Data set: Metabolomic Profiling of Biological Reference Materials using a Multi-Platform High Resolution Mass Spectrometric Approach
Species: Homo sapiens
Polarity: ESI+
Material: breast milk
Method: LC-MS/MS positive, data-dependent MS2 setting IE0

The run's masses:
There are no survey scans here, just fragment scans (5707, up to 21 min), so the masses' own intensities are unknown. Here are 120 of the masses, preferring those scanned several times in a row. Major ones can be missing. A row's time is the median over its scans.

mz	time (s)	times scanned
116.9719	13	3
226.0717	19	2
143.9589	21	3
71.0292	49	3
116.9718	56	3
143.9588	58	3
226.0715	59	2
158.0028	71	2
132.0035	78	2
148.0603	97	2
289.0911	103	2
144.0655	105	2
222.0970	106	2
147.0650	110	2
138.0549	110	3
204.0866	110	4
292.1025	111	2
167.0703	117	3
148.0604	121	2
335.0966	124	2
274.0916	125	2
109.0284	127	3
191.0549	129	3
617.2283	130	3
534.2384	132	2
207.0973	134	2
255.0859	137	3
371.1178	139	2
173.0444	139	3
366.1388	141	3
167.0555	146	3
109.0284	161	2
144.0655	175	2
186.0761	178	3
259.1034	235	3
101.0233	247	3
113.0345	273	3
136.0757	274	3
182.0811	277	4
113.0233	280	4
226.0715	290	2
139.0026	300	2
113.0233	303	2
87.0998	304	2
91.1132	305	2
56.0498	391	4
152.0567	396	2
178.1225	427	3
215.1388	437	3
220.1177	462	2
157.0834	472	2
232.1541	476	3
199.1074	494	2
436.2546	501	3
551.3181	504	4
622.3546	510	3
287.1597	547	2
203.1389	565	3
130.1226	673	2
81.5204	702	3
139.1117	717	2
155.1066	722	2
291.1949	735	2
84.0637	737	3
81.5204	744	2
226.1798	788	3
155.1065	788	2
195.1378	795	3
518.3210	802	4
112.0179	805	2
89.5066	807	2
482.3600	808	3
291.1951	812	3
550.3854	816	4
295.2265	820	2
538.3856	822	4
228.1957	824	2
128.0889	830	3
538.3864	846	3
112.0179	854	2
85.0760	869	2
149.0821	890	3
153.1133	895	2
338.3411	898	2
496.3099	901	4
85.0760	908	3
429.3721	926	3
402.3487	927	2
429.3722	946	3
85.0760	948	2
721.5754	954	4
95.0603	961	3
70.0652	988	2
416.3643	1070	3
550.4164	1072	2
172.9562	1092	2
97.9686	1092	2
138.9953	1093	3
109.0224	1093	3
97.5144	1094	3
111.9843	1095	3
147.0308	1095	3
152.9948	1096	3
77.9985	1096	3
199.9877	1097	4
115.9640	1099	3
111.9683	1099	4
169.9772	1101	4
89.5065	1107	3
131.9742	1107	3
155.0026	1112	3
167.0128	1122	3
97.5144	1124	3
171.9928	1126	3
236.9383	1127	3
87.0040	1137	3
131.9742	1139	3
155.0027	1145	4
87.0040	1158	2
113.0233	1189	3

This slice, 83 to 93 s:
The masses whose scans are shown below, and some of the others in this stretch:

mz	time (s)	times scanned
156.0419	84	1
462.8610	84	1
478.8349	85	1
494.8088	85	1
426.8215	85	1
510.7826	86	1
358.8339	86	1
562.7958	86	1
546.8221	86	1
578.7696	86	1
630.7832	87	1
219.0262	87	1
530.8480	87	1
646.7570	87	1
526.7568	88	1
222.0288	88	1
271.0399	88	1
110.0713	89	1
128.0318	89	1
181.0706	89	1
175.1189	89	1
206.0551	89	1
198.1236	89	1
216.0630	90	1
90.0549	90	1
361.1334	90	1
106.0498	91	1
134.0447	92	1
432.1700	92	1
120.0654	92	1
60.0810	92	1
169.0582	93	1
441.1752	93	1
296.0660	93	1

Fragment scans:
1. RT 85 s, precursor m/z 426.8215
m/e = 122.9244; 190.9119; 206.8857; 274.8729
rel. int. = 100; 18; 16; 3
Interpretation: Reads as inorganic or metal-containing ion.

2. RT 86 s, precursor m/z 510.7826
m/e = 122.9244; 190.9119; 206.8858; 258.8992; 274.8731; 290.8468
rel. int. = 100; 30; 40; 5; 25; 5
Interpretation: Reads as inorganic or metal-containing ion.

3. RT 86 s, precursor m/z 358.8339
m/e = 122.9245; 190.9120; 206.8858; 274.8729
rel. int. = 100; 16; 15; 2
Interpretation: Reads as inorganic or metal-containing ion.

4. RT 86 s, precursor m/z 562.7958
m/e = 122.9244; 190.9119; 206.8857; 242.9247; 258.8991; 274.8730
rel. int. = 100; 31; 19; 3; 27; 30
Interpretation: Reads as inorganic or metal-containing ion.

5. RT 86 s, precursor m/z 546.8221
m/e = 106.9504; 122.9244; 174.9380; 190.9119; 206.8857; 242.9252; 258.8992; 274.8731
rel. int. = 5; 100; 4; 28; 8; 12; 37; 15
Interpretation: Reads as inorganic or metal-containing ion.

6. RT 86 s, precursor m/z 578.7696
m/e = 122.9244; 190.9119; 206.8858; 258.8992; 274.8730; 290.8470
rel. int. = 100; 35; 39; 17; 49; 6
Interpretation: Reads as inorganic or metal-containing ion.

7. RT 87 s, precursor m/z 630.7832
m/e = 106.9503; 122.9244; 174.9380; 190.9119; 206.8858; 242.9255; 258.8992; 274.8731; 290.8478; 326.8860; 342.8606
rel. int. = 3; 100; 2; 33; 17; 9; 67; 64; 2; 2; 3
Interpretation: Reads as inorganic or metal-containing ion.

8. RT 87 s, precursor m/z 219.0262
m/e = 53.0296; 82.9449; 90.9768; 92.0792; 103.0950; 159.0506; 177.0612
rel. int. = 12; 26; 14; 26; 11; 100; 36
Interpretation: The ion is C6H12KO6+. Another ion of the same compound would help confirm this.

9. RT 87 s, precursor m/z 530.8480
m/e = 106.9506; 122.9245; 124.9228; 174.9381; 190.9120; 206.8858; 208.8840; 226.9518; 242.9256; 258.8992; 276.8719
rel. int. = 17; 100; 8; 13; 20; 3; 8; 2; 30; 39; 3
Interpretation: Reads as inorganic or metal-containing ion.

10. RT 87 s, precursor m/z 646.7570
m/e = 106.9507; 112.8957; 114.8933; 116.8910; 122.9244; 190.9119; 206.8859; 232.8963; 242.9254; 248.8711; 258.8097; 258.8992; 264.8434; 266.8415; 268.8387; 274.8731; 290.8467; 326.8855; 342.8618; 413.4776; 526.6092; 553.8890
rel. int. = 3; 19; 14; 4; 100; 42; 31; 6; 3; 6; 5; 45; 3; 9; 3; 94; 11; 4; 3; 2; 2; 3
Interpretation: Reads as inorganic or metal-containing ion.

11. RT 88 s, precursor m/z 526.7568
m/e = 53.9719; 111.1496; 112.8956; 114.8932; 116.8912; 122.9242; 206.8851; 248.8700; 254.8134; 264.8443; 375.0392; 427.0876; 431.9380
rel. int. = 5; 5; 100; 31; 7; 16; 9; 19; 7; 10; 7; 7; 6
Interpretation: Reads as inorganic or metal-containing ion.

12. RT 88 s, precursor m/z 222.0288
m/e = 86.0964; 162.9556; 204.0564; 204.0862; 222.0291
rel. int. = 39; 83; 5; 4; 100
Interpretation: Phosphocholine, C[N+](C)(C)CCOP(=O)([O-])O; C5H14NO4P, [M+K]+. No standard was run.
Annotated peaks:
- m/z 86.0964 C5H12N+
- m/z 162.9556 C2H5KO4P+ (C3H9N lost)
- m/z 222.0291 C5H14KNO4P+ (precursor)
Structure candidates for C5H14NO4P [M+K]+, most likely first:
- Phosphocholine, C[N+](C)(C)CCOP(=O)([O-])O, p=0.91
- not listed, p=0.09

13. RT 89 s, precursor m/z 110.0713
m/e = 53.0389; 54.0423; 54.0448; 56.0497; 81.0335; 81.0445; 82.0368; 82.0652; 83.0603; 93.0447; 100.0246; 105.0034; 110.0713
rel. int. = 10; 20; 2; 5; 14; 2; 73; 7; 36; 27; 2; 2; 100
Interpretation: Likely formula C5H7N3 ([M+H]+, ion C5H8N3+).

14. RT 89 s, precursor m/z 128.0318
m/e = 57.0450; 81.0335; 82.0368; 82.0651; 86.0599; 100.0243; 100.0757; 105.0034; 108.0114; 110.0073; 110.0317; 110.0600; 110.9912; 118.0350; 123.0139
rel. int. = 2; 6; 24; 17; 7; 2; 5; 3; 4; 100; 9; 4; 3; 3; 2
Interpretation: The ion is C3H7NNaO3+. Another ion of the same compound would help confirm this.

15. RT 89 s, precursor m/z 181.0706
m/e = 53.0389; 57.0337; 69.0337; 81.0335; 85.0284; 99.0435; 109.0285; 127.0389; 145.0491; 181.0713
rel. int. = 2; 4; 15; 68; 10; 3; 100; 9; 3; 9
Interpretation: [M+H]+ of C6H12O6. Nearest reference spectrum myo-Inositol, OC1C(O)C(O)C(O)C(O)C1O; the fit is partial, so an isomer is as likely. (Organooxygen compounds).
Annotated peaks:
- m/z 53.0389 C4H5+
- m/z 57.0337 C3H5O+
- m/z 69.0337 C4H5O+
- m/z 81.0335 C5H5O+
- m/z 85.0284 C4H5O2+
- m/z 99.0435 C5H7O2+
- m/z 109.0285 C6H5O2+
- m/z 127.0389 C6H7O3+ (3 H2O lost)
- m/z 145.0491 C6H9O4+ (2 H2O lost)
- m/z 181.0713 C6H13O6+ (precursor)

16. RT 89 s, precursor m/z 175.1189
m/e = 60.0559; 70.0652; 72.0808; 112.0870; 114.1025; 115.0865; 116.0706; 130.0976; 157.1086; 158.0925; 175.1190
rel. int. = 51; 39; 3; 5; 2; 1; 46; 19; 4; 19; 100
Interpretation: C6H14N4O2, seen as [M+H]+. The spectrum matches Arginine, N=C(N)NCCCC(N)C(=O)O (MSI level 2). Class: Organic acids and derivatives > Carboxylic acids and derivatives.
Annotated peaks:
- m/z 70.0652 C4H8N+
- m/z 72.0808 C4H10N+
- m/z 112.0870 C5H10N3+ (CH5NO2 lost)
- m/z 114.1025 C5H12N3+ (CH3NO2 lost)
- m/z 115.0865 C5H11N2O+ (CH4N2O lost)
- m/z 116.0706 C5H10NO2+ (piece *CCCC(N)C(=O)O)
- m/z 130.0976 C5H12N3O+ (CH3NO lost)
- m/z 157.1086 C6H13N4O+ (H2O lost)
- m/z 158.0925 C6H12N3O2+ (NH3 lost)
- m/z 175.1190 C6H15N4O2+ (precursor)

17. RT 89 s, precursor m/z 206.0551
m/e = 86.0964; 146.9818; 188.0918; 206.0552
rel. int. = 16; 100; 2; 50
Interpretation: Appears at about the same time as scan 12, and the two masses fit one molecule, C5H14NO4P, as [M+K]+ there and [M+Na]+ here. [M+Na]+ of C5H14NO4P, probably Phosphocholine, C[N+](C)(C)CCOP(=O)([O-])O. Likely class: Organic phosphoric acids and derivatives.
Annotated peaks:
- m/z 86.0964 C5H12N+
- m/z 146.9818 C2H5NaO4P+ (C3H9N lost)
- m/z 206.0552 C5H14NNaO4P+ (precursor)
Structure candidates for C5H14NO4P [M+Na]+, most likely first:
- Phosphocholine, C[N+](C)(C)CCOP(=O)([O-])O, p=0.89
- not listed, p=0.11

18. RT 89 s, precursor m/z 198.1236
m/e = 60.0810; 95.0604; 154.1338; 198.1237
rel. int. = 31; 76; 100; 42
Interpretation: [M+H]+ of C9H15N3O2, probably Hercynine, C[N+](C)(C)C(Cc1cnc[nH]1)C(=O)[O-]. Likely class: Carboxylic acids and derivatives.
Annotated peaks:
- m/z 60.0810 C3H10N+ protonated trimethylamine
- m/z 95.0604 C5H7N2+
- m/z 154.1338 C8H16N3+ (CO2 lost)
- m/z 198.1237 C9H16N3O2+ (precursor)
Structure candidates for C9H15N3O2 [M+H]+, most likely first:
- Hercynine, C[N+](C)(C)C(Cc1cnc[nH]1)C(=O)[O-], p=0.70
- not listed, p=0.30

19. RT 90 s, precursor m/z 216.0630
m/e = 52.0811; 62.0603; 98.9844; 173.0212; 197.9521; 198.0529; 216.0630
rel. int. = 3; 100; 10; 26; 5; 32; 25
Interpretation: [M+H]+ of C5H14NO6P, probably glycerol-3-phosphoethanolamine, NCCOP(=O)(O)OCC(O)CO. Likely class: Glycerophospholipids.
Annotated peaks:
- m/z 62.0603 C2H8NO+
- m/z 98.9844 H4O4P+
- m/z 173.0212 C3H10O6P+ (C2H5N lost)
- m/z 198.0529 C5H13NO5P+ (H2O lost)
- m/z 216.0630 C5H15NO6P+ (precursor)
Structure candidates for C5H14NO6P [M+H]+, most likely first:
- glycerol-3-phosphoethanolamine, NCCOP(=O)(O)OCC(O)CO, p=0.87
- not listed, p=0.13

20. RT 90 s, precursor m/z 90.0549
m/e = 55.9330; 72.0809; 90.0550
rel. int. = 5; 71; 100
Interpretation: The ion is C3H8NO2+.

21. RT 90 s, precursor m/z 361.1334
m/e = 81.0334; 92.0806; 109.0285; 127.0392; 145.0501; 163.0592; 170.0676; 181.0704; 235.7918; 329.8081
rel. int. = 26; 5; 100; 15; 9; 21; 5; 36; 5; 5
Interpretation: Elutes with scan 15, and together they fit one molecule, C6H12O6, as [M+H]+ there and [2M+H]+ here. The ion is then C12H25O12+.
Annotated peaks:
- m/z 81.0334 C5H5O+
- m/z 109.0285 C6H5O2+
- m/z 127.0392 C6H7O3+
- m/z 145.0501 C6H9O4+
- m/z 163.0592 C6H11O5+
- m/z 181.0704 C6H13O6+

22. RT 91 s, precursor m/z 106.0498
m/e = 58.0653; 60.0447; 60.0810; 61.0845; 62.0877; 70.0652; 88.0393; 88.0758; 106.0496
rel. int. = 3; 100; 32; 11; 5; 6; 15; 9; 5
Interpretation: [M+H]+ of C3H7NO3, probably SERINE, NC(CO)C(=O)O. Likely class: Carboxylic acids and derivatives. This scan alone may not settle the call.
Annotated peaks:
- m/z 60.0447 C2H6NO+ (CH2O2 lost)
- m/z 88.0393 C3H6NO2+ (H2O lost)
- m/z 106.0496 C3H8NO3+ (precursor)
Structure candidates for C3H7NO3 [M+H]+, most likely first:
- SERINE, NC(CO)C(=O)O, p=0.79
- not listed, p=0.21

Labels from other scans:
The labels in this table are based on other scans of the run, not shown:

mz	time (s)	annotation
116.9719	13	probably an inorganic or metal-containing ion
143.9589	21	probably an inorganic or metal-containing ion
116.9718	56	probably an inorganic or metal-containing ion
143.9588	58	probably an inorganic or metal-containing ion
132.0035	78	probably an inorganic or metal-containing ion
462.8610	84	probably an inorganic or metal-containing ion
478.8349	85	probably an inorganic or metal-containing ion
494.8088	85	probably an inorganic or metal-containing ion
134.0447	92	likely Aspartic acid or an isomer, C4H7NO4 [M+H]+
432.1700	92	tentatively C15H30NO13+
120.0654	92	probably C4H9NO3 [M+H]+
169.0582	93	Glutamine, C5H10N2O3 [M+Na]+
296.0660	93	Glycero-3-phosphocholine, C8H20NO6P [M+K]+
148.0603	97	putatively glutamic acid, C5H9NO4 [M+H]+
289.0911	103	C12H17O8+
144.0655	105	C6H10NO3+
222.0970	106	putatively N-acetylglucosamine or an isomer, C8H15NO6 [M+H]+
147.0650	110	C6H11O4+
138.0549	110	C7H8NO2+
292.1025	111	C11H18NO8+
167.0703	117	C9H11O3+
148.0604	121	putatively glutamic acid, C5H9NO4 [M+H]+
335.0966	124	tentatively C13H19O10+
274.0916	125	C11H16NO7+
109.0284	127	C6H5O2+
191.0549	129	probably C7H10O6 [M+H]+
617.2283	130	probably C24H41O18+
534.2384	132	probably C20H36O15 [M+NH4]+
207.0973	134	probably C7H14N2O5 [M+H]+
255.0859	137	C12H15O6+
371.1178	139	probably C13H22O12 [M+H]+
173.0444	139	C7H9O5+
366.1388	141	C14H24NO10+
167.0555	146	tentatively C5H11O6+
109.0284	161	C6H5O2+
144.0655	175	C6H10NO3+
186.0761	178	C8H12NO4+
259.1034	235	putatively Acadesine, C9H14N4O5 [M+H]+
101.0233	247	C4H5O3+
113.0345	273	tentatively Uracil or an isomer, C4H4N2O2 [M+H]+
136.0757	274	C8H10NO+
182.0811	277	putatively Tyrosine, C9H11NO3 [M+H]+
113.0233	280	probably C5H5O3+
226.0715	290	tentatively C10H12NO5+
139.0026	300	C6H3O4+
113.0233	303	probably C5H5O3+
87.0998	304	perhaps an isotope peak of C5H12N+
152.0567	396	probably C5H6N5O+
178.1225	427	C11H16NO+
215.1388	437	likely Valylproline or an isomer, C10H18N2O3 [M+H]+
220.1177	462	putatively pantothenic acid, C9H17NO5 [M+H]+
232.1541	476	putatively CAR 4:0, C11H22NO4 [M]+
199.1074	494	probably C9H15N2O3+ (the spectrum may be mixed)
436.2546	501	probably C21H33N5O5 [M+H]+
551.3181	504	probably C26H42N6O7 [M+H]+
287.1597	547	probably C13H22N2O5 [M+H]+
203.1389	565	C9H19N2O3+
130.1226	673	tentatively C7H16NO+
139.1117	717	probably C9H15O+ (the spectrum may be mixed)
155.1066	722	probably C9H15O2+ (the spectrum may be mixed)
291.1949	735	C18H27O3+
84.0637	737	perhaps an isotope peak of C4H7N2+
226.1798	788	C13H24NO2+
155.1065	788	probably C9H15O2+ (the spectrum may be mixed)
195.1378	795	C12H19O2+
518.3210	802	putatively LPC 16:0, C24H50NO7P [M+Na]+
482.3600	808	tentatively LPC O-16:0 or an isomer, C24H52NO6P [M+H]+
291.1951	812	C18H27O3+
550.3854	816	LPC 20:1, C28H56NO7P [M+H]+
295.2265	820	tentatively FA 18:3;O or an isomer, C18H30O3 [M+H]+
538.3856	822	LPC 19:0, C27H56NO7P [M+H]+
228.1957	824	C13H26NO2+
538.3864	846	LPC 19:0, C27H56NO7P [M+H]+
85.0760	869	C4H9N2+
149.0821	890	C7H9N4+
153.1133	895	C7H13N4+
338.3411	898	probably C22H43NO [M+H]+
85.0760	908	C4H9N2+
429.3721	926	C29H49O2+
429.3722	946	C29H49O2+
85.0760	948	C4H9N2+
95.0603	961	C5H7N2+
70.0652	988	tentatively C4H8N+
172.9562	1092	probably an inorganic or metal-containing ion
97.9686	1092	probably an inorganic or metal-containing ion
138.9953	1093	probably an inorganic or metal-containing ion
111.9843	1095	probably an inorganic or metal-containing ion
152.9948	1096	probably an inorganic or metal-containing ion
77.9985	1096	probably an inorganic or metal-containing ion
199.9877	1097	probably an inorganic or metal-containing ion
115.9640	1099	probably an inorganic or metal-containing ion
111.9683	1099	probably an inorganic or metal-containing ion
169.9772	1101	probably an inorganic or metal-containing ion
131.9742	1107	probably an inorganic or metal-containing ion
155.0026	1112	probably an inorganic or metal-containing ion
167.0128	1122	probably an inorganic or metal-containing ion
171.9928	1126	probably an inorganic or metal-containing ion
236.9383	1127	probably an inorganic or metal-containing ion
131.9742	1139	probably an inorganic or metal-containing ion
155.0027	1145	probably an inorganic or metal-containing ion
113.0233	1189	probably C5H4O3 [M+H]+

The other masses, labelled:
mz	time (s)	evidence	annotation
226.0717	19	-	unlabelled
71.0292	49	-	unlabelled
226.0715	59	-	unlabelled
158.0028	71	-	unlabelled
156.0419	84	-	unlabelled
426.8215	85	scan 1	probably an inorganic or metal-containing ion
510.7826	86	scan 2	probably an inorganic or metal-containing ion
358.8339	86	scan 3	probably an inorganic or metal-containing ion
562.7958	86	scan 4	probably an inorganic or metal-containing ion
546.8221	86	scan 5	probably an inorganic or metal-containing ion
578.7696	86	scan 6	probably an inorganic or metal-containing ion
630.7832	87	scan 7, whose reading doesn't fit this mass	unlabelled
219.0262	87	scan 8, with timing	probably [M+K]+ of the molecule that gives 181.0706 (tentatively myo-Inositol or an isomer)
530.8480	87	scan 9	probably an inorganic or metal-containing ion
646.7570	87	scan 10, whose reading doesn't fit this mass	unlabelled
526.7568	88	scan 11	probably an inorganic or metal-containing ion
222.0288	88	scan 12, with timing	probably [M+K]+ of the molecule that gives 206.0551 (likely Phosphocholine)
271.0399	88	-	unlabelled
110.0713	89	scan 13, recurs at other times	probably C5H7N3 [M+H]+ (perhaps background, or a peak's tail)
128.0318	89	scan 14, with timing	probably [M+Na]+ of the molecule that gives 106.0498 (likely SERINE)
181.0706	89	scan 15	tentatively myo-Inositol or an isomer, C6H12O6 [M+H]+
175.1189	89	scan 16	putatively Arginine, C6H14N4O2 [M+H]+
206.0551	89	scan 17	likely Phosphocholine, C5H14NO4P [M+Na]+
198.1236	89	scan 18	likely Hercynine, C9H15N3O2 [M+H]+
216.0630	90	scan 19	likely glycerol-3-phosphoethanolamine, C5H14NO6P [M+H]+
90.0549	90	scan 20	probably C3H8NO2+
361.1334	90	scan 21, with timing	probably [2M+H]+ of the molecule that gives 181.0706 (tentatively myo-Inositol or an isomer)
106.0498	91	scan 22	likely SERINE, C3H7NO3 [M+H]+
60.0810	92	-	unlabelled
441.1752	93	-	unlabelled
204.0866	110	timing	probably [M+H-H2O]+ of the molecule that gives 222.0970 (putatively N-acetylglucosamine or an isomer)
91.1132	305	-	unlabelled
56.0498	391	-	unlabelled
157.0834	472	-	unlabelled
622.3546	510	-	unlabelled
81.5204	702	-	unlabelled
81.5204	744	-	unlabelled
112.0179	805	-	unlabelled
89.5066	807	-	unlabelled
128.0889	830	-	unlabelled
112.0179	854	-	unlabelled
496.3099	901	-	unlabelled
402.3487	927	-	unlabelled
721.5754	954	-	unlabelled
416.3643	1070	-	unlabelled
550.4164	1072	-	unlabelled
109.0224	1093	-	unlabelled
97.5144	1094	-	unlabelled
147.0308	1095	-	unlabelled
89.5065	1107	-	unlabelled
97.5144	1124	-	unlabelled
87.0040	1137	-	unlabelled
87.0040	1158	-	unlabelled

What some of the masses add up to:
- At 89 s, 3 masses probably come from one molecule, tentatively myo-Inositol or an isomer (C6H12O6): 181.0706 [M+H]+, 219.0262 [M+K]+ and 361.1334 [2M+H]+.
- At 89 s, 2 masses probably come from one molecule, likely Phosphocholine (C5H14NO4P): 206.0551 [M+Na]+ and 222.0288 [M+K]+.
- At 91 s, 2 masses probably come from one molecule, likely SERINE (C3H7NO3): 106.0498 [M+H]+ and 128.0318 [M+Na]+.
- At 106 s, 2 masses probably come from one molecule, putatively N-acetylglucosamine or an isomer (C8H15NO6): 222.0970 [M+H]+ and 204.0866 [M+H-H2O]+.